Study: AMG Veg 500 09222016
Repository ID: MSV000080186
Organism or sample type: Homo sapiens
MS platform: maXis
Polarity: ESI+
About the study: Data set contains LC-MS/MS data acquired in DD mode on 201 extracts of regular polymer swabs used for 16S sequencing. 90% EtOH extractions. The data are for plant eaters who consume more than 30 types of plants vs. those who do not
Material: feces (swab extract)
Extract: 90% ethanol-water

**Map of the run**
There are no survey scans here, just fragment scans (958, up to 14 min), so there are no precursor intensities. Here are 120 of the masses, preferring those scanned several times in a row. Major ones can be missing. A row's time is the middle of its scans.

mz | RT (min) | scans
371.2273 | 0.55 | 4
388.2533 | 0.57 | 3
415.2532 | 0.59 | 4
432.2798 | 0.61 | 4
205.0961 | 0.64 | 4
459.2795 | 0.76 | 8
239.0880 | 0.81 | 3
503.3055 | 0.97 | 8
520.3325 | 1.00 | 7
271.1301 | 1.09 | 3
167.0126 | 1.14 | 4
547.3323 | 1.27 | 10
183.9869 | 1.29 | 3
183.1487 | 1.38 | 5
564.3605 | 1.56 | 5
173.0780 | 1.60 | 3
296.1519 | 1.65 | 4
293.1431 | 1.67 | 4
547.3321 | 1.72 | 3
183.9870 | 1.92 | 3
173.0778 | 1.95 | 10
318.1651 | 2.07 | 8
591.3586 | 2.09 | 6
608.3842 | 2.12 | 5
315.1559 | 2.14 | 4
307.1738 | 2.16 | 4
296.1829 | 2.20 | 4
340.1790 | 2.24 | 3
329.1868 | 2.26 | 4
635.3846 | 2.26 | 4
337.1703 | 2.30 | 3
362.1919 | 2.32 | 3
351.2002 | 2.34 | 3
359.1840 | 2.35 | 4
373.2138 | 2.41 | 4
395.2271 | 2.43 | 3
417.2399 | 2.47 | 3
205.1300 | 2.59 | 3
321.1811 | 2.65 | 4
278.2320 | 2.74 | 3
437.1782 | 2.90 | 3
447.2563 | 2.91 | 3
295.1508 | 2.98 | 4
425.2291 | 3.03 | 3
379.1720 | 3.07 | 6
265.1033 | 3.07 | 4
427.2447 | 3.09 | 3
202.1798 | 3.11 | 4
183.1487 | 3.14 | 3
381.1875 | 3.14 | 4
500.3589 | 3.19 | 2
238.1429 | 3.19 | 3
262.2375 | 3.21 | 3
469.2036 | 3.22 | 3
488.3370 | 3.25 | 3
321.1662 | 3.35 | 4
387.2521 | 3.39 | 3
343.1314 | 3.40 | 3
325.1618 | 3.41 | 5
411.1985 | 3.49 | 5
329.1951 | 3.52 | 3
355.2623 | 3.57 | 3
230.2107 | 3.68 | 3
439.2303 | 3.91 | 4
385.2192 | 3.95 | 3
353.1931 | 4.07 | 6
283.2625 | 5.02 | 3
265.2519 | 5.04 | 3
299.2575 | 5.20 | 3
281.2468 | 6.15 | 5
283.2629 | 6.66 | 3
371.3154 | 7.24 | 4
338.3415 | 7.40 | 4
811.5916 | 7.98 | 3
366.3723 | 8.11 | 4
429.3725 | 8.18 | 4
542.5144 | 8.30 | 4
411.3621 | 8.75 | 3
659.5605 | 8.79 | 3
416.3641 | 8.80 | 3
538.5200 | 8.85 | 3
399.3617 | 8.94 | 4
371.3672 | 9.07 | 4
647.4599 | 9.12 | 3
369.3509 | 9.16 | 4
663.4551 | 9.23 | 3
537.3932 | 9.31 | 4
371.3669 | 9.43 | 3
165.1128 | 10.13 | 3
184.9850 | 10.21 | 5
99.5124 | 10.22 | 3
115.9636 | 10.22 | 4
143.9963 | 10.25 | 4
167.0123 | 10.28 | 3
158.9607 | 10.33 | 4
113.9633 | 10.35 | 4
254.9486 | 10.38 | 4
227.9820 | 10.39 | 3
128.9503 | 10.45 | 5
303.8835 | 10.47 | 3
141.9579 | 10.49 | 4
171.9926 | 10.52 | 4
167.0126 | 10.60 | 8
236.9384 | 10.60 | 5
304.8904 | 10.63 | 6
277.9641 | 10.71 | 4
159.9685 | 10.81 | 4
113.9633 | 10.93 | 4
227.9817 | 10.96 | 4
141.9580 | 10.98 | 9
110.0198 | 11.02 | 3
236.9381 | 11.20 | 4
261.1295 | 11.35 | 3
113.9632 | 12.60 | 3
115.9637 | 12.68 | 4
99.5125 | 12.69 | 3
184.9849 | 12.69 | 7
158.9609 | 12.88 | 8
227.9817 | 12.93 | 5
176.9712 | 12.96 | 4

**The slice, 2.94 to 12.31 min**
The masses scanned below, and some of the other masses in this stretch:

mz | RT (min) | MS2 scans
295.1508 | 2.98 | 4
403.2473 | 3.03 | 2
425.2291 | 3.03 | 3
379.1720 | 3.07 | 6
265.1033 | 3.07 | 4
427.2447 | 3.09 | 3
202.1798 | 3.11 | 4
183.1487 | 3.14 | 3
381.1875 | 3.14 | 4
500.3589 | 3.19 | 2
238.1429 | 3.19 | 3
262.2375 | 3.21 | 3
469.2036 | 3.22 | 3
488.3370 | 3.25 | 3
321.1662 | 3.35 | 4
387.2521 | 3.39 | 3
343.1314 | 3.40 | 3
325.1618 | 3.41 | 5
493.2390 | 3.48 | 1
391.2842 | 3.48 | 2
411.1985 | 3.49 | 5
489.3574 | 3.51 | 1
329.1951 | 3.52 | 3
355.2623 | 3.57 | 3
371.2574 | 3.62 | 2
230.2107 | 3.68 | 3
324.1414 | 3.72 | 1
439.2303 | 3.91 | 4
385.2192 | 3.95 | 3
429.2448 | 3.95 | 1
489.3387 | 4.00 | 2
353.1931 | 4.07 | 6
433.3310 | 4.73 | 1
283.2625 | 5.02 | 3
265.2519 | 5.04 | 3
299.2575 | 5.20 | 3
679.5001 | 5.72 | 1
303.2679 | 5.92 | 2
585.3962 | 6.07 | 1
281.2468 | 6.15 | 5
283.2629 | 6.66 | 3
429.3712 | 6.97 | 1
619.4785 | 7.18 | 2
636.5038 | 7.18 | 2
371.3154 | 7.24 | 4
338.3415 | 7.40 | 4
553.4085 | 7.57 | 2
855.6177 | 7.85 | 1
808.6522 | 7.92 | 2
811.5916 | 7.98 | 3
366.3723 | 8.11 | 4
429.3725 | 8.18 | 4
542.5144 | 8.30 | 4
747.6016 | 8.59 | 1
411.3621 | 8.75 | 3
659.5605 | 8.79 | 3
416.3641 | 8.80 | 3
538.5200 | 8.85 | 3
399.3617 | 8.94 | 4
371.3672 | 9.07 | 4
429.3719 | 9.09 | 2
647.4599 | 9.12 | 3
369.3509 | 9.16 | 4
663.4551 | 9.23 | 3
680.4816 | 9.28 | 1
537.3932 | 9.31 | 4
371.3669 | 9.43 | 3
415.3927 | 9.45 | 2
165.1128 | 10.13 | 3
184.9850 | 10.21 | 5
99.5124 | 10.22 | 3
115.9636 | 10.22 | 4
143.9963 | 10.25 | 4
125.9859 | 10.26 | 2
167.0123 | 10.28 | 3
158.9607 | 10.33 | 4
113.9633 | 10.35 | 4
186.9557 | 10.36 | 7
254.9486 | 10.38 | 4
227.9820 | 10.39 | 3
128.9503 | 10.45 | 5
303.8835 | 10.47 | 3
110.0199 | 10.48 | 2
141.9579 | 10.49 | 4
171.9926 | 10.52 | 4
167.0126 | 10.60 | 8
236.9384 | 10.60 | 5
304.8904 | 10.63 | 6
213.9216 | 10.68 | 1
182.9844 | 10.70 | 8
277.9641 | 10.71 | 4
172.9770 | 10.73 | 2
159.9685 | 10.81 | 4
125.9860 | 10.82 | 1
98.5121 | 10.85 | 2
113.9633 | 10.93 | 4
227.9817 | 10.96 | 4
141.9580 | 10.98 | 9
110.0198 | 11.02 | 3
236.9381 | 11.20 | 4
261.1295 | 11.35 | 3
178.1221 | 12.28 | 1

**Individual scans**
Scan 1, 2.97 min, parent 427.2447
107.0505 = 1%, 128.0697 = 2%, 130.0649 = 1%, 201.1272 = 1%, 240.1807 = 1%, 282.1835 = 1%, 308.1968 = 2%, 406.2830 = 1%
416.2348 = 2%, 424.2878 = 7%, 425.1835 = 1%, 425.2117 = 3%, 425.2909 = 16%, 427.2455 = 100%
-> Composition C24H36NaO5+; not identified further. This ion alone may not settle the call.

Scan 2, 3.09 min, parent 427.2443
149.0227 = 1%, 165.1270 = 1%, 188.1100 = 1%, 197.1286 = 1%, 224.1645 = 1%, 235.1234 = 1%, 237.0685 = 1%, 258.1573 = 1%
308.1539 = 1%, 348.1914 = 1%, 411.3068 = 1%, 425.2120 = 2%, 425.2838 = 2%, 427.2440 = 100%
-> Best ion formula, uncertain: C24H36NaO5+. This ion alone may not settle the call.

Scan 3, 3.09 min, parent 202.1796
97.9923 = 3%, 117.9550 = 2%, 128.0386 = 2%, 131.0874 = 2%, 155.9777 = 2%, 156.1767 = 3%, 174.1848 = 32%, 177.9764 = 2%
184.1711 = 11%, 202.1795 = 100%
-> Ion C11H24NO2+, likely [M+H]+ of C11H23NO2; structure open. A better scan would help confirm this. Estimated probability 0.88.
Peaks:
- 174.1848 = C10H24NO+ loss of CO
- 202.1795 = C11H24NO2+ (precursor)

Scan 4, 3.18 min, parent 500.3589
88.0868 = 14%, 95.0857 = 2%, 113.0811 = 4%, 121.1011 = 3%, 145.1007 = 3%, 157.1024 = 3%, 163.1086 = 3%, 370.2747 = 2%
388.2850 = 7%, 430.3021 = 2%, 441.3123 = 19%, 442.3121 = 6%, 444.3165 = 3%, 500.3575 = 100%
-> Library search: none. Candidate ion formulas, none certain: C28H46N5O3+ 0.26. Low-mass fragments fit 145.1007 C11H13+, 121.1011 C9H13+, 113.0811 C4H9N4+, 95.0857 C7H11+, 88.0868 C3H10N3+.

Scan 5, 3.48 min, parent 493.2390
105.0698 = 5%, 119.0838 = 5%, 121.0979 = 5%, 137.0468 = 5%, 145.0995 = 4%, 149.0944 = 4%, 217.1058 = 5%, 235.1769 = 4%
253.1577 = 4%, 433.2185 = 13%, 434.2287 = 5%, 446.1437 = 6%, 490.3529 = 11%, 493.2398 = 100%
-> Best ion formula, uncertain: C24H38NaO9+. This ion alone may not settle the call.

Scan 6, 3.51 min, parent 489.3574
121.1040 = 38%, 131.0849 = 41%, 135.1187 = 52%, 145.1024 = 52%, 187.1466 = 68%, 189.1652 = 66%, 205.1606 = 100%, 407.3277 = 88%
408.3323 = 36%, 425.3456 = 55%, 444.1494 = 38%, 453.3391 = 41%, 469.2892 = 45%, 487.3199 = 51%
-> Composition C30H49O5+; not identified further. Some main peaks are unassigned, so the spectrum may be mixed.

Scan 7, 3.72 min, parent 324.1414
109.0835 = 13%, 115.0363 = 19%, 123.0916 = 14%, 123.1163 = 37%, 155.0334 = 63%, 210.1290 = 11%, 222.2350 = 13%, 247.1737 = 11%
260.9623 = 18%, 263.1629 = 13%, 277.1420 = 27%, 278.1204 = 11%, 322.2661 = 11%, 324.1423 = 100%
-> Composition C14H23NNaO6+; not identified further. A better scan would help confirm this.

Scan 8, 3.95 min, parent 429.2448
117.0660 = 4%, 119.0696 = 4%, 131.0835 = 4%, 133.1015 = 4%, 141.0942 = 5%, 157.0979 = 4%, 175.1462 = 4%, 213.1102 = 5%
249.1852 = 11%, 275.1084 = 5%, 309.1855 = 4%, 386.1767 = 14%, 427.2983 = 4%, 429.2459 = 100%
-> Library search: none. No confident formula. Low-mass fragments fit 133.1015 C10H13+, 119.0696 C5H11O3+.

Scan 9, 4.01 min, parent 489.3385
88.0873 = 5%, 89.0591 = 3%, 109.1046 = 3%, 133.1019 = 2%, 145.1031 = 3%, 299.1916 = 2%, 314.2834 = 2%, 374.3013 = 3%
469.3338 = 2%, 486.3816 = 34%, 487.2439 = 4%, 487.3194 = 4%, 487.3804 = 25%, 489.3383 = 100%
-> Best ion formula, uncertain: C24H50NaO8+. This ion alone may not settle the call.

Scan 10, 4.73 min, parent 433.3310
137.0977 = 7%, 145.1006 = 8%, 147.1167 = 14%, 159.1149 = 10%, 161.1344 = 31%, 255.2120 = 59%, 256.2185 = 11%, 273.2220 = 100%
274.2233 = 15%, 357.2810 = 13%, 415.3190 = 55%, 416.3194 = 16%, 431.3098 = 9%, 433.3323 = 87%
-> Ion C27H45O4+, likely [M+H]+ of C27H44O4; structure open. A better scan would help confirm this. Estimated probability 0.91.
Peaks:
- 145.1006 = C11H13+
- 147.1167 = C11H15+
- 256.2185 = C19H28+•
- 273.2220 = C19H29O+ loss of C8H16O3
- 415.3190 = C27H43O3+ loss of H2O
- 433.3323 = C27H45O4+ (precursor)

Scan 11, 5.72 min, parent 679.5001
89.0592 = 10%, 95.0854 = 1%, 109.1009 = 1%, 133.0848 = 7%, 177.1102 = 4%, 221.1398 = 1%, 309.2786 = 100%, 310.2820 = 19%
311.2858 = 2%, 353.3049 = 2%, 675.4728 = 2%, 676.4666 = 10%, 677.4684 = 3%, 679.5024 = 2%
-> [M+H]+ of C36H70O11; a weak lead is CCCCCCCCC=CCCCCCCCC(=O)OCCOCCOCCOCCOCCOCCOCCOCCOCCO or something close to it. Estimated probability 0.58.
Peaks:
- 89.0592 = C4H9O2+
- 133.0848 = C6H13O3+
- 309.2786 = C20H37O2+
- 679.5024 = C36H71O11+ (precursor)

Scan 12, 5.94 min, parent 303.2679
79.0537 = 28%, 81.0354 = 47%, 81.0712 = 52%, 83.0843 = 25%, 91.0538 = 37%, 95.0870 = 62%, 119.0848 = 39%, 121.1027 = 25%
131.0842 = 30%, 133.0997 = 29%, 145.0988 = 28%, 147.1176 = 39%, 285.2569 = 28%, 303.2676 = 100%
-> Composition C21H35O+; not identified further. A better scan would help confirm this.

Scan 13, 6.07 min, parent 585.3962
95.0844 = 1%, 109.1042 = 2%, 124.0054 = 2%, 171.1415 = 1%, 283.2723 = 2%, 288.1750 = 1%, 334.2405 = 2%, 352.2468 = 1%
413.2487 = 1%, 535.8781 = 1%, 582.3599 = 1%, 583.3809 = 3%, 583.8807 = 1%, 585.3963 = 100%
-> Best ion formula, uncertain: C30H58NaO9+. A better scan would help confirm this.

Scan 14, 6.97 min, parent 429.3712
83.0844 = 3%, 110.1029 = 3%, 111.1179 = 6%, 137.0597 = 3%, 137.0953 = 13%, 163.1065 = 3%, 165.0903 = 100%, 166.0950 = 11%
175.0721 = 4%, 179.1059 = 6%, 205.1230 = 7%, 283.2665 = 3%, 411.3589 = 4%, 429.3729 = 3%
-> Ion C29H49O2+, likely [M+H]+ of C29H48O2; structure open. Estimated probability 0.80. Likely class: Prenol lipids.
Structure candidates for C29H48O2 [M+H]+, most likely first:
- Cc1c(C)c2c(c(C)c1O)CCC(C)(C=CCC(C)CCCC(C)CCCC(C)C)O2 19%
- Cc1c(C)c2c(c(C)c1O)CCC(C)(CCCC(C)CCCC(C)CCC1CC1C)O2 5%
- C=C(C)C(CCC(C)CCCC(C)C)CCC1(C)CCc2c(C)c(O)c(C)c(C)c2O1 4%
- CCCCCCCCCCCCCC=CCC1(C)CCc2c(C)c(O)c(C)c(C)c2O1 3%
- not listed 69%
Peaks:
- 137.0953 = C9H13O+
- 165.0903 = C10H13O2+
- 179.1059 = C11H15O2+
- 205.1230 = C13H17O2+
- 429.3729 = C29H49O2+ (precursor)

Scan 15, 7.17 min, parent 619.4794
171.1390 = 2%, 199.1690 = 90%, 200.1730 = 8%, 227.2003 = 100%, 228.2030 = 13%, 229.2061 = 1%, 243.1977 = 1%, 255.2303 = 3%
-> [M+H]+ of C34H66O9; probably CCCCCCCCCCCC(=O)OCCOCCOCCOCCOCCOCCOC(=O)CCCCCCCCC or a near isomer. Estimated probability 0.78.
Peaks:
- 199.1690 = C12H23O2+
- 227.2003 = C14H27O2+

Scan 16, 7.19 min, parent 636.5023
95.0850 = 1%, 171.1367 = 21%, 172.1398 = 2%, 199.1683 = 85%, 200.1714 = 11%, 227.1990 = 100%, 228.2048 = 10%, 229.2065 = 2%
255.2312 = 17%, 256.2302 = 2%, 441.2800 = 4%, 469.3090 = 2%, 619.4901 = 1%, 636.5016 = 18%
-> Elutes with scan 15, and together they fit one molecule, C34H66O9, as [M+H]+ there and [M+NH4]+ here. [M+NH4]+ of C34H66O9; probably CCCCCCCCCCCC(=O)OCCOCCOCCOCCOCCOCCOC(=O)CCCCCCCCC or a near isomer. Estimated probability 0.73.
Peaks:
- 171.1367 = C10H19O2+
- 199.1683 = C12H23O2+
- 227.1990 = C14H27O2+
- 255.2312 = C16H31O2+
- 636.5016 = C34H70NO9+ (precursor)

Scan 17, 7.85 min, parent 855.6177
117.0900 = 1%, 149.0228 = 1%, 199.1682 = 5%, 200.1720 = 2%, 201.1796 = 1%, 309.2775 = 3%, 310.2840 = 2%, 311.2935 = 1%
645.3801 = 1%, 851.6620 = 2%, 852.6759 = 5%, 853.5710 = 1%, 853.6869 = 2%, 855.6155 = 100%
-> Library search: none. No confident formula.

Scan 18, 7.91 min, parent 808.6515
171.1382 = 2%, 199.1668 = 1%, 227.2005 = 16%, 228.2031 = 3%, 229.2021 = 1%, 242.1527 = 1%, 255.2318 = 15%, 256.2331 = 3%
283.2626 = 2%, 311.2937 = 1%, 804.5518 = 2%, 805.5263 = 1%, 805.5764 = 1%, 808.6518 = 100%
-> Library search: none. No confident formula. Low-mass fragments fit 171.1382 C10H19O2+.

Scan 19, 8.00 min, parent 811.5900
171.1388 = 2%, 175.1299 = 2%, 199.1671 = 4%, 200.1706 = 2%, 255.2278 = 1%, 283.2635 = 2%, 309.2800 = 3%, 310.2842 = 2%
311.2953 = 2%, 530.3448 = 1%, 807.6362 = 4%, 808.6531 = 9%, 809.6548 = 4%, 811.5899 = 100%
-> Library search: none. No confident formula.

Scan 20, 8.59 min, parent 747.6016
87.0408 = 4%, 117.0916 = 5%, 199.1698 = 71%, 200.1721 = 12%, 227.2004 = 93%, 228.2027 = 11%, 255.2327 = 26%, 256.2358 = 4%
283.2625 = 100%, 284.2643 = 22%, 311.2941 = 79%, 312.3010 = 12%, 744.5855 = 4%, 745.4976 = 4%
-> [M+H]+ of C42H82O10; a weak lead is CCCCCCCCCCCCCCCC(=O)OCCOCCOCCOCCOCCOCCOCCOC(=O)CCCCCCCCCCC or something close to it. Estimated probability 0.65.
Peaks:
- 117.0916 = C6H13O2+
- 199.1698 = C12H23O2+
- 227.2004 = C14H27O2+
- 255.2327 = C16H31O2+
- 283.2625 = C18H35O2+
- 311.2941 = C20H39O2+

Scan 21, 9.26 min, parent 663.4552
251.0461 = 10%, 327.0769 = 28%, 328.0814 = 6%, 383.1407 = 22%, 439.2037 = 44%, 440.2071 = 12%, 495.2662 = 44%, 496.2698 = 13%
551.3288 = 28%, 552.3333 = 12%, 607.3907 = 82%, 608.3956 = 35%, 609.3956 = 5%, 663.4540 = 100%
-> Neutral formula C42H63O4P ([M+H]+); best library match Tris(2,4-di-tert-butylphenyl)phosphate, SMILES CC(C)(C)c1ccc(OP(=O)(Oc2ccc(C(C)(C)C)cc2C(C)(C)C)Oc2ccc(C(C)(C)C)cc2C(C)(C)C)c(C(C)(C)C)c1. Isomers are not excluded. (Organic acids and derivatives > Organic phosphoric acids and derivatives).
Peaks:
- 327.0769 = C18H16O4P+
- 383.1407 = C22H24O4P+
- 439.2037 = C26H32O4P+
- 495.2662 = C30H40O4P+ loss of C12H24
- 551.3288 = C34H48O4P+ loss of C8H16
- 607.3907 = C38H56O4P+ loss of C4H8
- 663.4540 = C42H64O4P+ (precursor)

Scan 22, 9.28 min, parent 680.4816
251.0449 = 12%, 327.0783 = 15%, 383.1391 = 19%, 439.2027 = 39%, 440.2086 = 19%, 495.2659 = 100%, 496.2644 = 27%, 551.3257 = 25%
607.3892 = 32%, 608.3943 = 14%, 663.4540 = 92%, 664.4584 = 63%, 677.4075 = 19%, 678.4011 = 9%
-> Appears at about the same time as scan 21, and together they fit one molecule, C42H63O4P, as [M+H]+ there and [M+NH4]+ here. Likely Tris(2,4-di-tert-butylphenyl)phosphate, CC(C)(C)c1ccc(OP(=O)(Oc2ccc(C(C)(C)C)cc2C(C)(C)C)Oc2ccc(C(C)(C)C)cc2C(C)(C)C)c(C(C)(C)C)c1 (C42H63O4P, [M+NH4]+). Estimated probability 0.80. Likely class: Organic phosphoric acids and derivatives.
Structure candidates for C42H63O4P [M+NH4]+, most likely first:
- Tris(2,4-di-tert-butylphenyl)phosphate, CC(C)(C)c1ccc(OP(=O)(Oc2ccc(C(C)(C)C)cc2C(C)(C)C)Oc2ccc(C(C)(C)C)cc2C(C)(C)C)c(C(C)(C)C)c1 80%
- not listed 20%
Peaks:
- 251.0449 = C12H12O4P+
- 383.1391 = C22H24O4P+
- 439.2027 = C26H32O4P+
- 495.2659 = C30H40O4P+ loss of C12H27N
- 551.3257 = C34H48O4P+ loss of C8H19N
- 607.3892 = C38H56O4P+ loss of C4H11N
- 663.4540 = C42H64O4P+ loss of NH3
- 664.4584 = C42H65O4P+•

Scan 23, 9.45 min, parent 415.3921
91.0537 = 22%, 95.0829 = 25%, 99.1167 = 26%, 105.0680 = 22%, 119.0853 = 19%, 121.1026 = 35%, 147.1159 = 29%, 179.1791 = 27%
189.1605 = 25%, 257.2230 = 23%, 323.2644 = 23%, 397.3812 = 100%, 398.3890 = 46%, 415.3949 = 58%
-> Best ion formula, uncertain: C29H51O+.

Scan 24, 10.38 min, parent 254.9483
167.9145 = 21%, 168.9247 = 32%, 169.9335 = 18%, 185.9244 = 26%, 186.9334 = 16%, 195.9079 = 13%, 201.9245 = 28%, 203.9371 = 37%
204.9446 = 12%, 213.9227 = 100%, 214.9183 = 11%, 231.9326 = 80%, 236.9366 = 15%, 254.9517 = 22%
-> Reads as inorganic or metal-containing ion. Estimated probability 0.80.

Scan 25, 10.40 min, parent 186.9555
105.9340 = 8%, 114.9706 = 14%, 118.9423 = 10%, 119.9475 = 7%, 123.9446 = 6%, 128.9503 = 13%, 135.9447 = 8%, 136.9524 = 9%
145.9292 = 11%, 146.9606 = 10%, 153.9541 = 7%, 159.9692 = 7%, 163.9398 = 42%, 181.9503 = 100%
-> Reads as inorganic or metal-containing ion. Estimated probability 0.80.

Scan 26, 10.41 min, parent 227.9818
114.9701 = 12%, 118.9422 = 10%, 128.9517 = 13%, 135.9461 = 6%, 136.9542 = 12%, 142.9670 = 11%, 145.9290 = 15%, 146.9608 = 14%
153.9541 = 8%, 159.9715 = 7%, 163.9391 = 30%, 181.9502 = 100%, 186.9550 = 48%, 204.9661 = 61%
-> Reads as inorganic or metal-containing ion. Estimated probability 0.80.

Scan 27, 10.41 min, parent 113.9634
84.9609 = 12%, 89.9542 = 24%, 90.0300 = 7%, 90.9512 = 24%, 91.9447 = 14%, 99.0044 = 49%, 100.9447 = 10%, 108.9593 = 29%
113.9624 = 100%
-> Reads as inorganic or metal-containing ion. Estimated probability 0.65.

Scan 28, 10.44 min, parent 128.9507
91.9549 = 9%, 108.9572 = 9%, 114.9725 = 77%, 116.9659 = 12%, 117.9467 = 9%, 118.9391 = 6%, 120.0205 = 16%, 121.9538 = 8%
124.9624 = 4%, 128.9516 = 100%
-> Best ion formula, uncertain: C2H3Cl2O2+. A better scan would help confirm this. Some main peaks are unassigned, so the spectrum may be mixed.

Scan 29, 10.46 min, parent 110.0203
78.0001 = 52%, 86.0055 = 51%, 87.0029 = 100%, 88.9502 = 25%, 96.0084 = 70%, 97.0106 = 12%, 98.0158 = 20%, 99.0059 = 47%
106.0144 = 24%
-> Reads as inorganic or metal-containing ion. A better scan would help confirm this. Estimated probability 0.90.

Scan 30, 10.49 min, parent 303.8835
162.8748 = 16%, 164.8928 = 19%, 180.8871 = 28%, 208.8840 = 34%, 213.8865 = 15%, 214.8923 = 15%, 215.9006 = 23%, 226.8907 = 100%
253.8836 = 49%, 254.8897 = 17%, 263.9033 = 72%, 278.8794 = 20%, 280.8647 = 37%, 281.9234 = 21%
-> Reads as inorganic or metal-containing ion. Estimated probability 0.65.

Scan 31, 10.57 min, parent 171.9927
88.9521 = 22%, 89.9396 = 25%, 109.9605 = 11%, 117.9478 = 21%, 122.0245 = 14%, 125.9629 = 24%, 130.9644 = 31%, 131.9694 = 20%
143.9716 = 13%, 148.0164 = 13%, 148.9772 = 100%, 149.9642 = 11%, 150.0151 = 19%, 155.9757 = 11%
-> Reads as inorganic or metal-containing ion. Estimated probability 0.65.

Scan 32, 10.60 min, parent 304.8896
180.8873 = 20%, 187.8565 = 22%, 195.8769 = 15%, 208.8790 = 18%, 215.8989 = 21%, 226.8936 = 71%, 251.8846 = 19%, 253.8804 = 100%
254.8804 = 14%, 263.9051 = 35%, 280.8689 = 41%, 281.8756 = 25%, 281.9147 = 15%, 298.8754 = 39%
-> Reads as inorganic or metal-containing ion. Estimated probability 0.80.

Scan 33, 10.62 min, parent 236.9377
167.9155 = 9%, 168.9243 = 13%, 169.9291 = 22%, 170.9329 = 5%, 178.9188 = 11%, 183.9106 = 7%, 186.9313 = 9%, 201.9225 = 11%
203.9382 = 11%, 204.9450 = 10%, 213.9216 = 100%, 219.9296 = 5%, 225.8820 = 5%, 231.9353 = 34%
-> Reads as inorganic or metal-containing ion. Estimated probability 0.80.

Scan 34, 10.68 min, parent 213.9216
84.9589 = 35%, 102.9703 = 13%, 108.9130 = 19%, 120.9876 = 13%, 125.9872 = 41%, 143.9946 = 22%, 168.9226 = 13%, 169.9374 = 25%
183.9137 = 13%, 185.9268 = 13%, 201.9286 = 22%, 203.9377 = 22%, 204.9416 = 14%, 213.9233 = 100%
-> Reads as inorganic or metal-containing ion. Estimated probability 0.65.

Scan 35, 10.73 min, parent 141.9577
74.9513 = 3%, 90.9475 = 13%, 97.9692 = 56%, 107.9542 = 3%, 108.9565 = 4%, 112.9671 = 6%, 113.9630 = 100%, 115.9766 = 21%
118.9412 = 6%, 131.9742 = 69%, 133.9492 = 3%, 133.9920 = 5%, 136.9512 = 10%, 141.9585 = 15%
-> Reads as inorganic or metal-containing ion. Estimated probability 0.80.

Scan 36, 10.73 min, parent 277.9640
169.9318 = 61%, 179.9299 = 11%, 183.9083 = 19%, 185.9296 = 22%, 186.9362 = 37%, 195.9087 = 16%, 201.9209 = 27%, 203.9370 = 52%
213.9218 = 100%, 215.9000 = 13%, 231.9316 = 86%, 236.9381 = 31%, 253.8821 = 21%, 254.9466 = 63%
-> Reads as inorganic or metal-containing ion. Estimated probability 0.80.

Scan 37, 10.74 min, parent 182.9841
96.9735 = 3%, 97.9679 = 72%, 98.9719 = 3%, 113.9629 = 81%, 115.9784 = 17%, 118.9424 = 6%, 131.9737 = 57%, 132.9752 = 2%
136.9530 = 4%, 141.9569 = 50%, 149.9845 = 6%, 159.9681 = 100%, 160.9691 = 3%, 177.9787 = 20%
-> Reads as inorganic or metal-containing ion. Estimated probability 0.80.

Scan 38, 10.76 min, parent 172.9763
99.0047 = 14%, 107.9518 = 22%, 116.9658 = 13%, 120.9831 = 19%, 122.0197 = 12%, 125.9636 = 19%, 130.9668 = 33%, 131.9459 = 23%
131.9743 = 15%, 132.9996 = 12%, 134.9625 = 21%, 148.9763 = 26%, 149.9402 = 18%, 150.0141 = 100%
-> Reads as inorganic or metal-containing ion. Estimated probability 0.65.

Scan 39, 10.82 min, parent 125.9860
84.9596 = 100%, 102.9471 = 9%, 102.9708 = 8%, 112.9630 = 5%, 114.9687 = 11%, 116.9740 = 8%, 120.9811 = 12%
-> Reads as inorganic or metal-containing ion. Estimated probability 0.80.

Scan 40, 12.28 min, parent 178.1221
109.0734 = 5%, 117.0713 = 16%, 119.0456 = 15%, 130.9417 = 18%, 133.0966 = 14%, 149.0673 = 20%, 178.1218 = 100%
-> Composition C11H16NO+; not identified further. A better scan would help confirm this.

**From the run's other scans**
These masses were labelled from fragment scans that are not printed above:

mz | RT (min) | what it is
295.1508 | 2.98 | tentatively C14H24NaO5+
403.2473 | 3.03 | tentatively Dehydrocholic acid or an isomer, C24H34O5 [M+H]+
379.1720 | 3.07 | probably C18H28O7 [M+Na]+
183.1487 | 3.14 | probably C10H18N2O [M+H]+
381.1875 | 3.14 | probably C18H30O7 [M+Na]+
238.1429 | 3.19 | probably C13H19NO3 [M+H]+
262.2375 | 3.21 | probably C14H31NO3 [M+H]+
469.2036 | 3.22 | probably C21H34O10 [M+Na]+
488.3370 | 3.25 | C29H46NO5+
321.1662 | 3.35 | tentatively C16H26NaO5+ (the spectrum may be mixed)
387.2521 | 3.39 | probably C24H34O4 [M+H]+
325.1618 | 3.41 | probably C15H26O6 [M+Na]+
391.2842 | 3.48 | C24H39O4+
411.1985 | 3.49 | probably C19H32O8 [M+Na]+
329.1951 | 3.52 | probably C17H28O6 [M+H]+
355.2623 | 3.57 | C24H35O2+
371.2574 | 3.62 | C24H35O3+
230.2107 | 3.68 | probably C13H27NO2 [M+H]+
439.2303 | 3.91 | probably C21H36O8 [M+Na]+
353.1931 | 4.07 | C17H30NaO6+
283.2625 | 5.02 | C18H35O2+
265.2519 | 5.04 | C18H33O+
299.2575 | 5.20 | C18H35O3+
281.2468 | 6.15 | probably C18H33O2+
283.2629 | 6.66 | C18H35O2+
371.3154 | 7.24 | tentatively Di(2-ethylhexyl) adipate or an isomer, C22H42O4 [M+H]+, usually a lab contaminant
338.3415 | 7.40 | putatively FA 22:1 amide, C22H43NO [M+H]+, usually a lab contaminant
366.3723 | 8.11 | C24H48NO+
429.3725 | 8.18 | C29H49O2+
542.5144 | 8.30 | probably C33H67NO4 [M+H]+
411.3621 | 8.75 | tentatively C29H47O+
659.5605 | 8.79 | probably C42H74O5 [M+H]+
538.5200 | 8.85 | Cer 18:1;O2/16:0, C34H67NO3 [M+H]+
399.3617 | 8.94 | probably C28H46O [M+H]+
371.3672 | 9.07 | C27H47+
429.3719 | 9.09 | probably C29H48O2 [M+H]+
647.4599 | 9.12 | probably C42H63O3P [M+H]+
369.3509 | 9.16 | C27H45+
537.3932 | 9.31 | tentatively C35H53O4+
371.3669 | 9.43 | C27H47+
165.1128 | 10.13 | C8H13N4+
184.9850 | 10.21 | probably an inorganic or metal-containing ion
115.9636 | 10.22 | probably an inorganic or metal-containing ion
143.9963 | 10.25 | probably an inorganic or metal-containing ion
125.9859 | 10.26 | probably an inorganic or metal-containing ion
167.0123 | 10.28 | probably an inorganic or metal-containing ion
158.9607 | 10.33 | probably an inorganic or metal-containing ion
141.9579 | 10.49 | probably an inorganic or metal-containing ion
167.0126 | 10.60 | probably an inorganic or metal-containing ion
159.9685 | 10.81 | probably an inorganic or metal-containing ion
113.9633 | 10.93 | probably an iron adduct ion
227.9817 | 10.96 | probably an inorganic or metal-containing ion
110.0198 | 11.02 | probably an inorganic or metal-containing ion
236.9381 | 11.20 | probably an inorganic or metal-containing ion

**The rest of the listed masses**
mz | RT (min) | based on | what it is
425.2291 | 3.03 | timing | probably [M+Na]+ of the molecule that gives 403.2473 (tentatively Dehydrocholic acid or an isomer)
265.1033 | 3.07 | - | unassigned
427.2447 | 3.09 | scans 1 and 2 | probably C24H36NaO5+
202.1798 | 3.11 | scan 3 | probably C11H23NO2 [M+H]+
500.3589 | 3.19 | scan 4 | unassigned
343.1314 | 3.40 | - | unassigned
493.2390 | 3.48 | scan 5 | tentatively C24H38NaO9+
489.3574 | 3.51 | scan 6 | probably C30H49O5+ (the spectrum may be mixed)
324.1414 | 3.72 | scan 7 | probably C14H23NNaO6+
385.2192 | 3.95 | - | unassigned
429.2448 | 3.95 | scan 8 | unassigned
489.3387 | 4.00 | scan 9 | tentatively C24H50NaO8+
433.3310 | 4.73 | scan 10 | probably C27H44O4 [M+H]+
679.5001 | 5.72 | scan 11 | tentatively CCCCCCCCC=CCCCCCCCC(=O)OCCOCCOCCOCCOCCOCCOCCOCCOCCO or an isomer, C36H70O11 [M+H]+, usually a lab contaminant
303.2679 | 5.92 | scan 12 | probably C21H35O+
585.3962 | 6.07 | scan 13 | tentatively C30H58NaO9+
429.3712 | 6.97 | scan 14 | probably C29H48O2 [M+H]+
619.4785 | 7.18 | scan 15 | likely CCCCCCCCCCCC(=O)OCCOCCOCCOCCOCCOCCOC(=O)CCCCCCCCC or an isomer, C34H66O9 [M+H]+, usually a lab contaminant
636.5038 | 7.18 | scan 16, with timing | probably [M+NH4]+ of the molecule that gives 619.4785 (C34H66O9), usually a lab contaminant
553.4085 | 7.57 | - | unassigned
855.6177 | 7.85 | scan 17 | unassigned
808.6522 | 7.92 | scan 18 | unassigned
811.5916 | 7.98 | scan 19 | unassigned
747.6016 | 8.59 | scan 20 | tentatively CCCCCCCCCCCCCCCC(=O)OCCOCCOCCOCCOCCOCCOCCOC(=O)CCCCCCCCCCC or an isomer, C42H82O10 [M+H]+, usually a lab contaminant
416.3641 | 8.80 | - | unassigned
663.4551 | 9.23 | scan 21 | putatively Tris(2,4-di-tert-butylphenyl)phosphate, C42H63O4P [M+H]+, usually a lab contaminant
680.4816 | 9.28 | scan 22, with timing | probably [M+NH4]+ of the molecule that gives 663.4551 (putatively Tris(2,4-di-tert-butylphenyl)phosphate), usually a lab contaminant
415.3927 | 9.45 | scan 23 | tentatively C29H51O+
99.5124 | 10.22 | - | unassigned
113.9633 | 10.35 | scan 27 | probably an inorganic or metal-containing ion
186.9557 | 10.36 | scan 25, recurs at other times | probably an inorganic or metal-containing ion (perhaps background, or a peak's tail)
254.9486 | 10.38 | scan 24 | probably an inorganic or metal-containing ion
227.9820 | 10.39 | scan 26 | probably an inorganic or metal-containing ion
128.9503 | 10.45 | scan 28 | tentatively C2H3Cl2O2+ (the spectrum may be mixed)
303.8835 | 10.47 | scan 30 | probably an inorganic or metal-containing ion
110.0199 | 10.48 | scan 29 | probably an inorganic or metal-containing ion
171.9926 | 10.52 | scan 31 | probably an inorganic or metal-containing ion
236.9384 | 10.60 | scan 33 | probably an inorganic or metal-containing ion
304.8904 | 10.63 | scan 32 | probably an inorganic or metal-containing ion
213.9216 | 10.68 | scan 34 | probably an inorganic or metal-containing ion
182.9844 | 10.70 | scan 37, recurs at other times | probably an inorganic or metal-containing ion (perhaps background, or a peak's tail)
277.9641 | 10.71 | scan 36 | probably an inorganic or metal-containing ion
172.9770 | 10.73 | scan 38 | probably an inorganic or metal-containing ion
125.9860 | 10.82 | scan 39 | probably an inorganic or metal-containing ion
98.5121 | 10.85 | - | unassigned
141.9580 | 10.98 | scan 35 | probably an inorganic or metal-containing ion
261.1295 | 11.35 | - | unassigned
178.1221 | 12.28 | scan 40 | probably C11H16NO+

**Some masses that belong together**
- At 3.03 min, 2 masses probably come from one molecule, tentatively Dehydrocholic acid or an isomer (C24H34O5): 403.2473 [M+H]+ and 425.2291 [M+Na]+.
- At 7.18 min, 2 masses probably come from one molecule, likely CCCCCCCCCCCC(=O)OCCOCCOCCOCCOCCOCCOC(=O)CCCCCCCCC or an isomer (C34H66O9), usually a lab contaminant: 619.4785 [M+H]+ and 636.5038 [M+NH4]+.
- At 9.23 min, 2 masses probably come from one molecule, putatively Tris(2,4-di-tert-butylphenyl)phosphate (C42H63O4P), usually a lab contaminant: 663.4551 [M+H]+ and 680.4816 [M+NH4]+.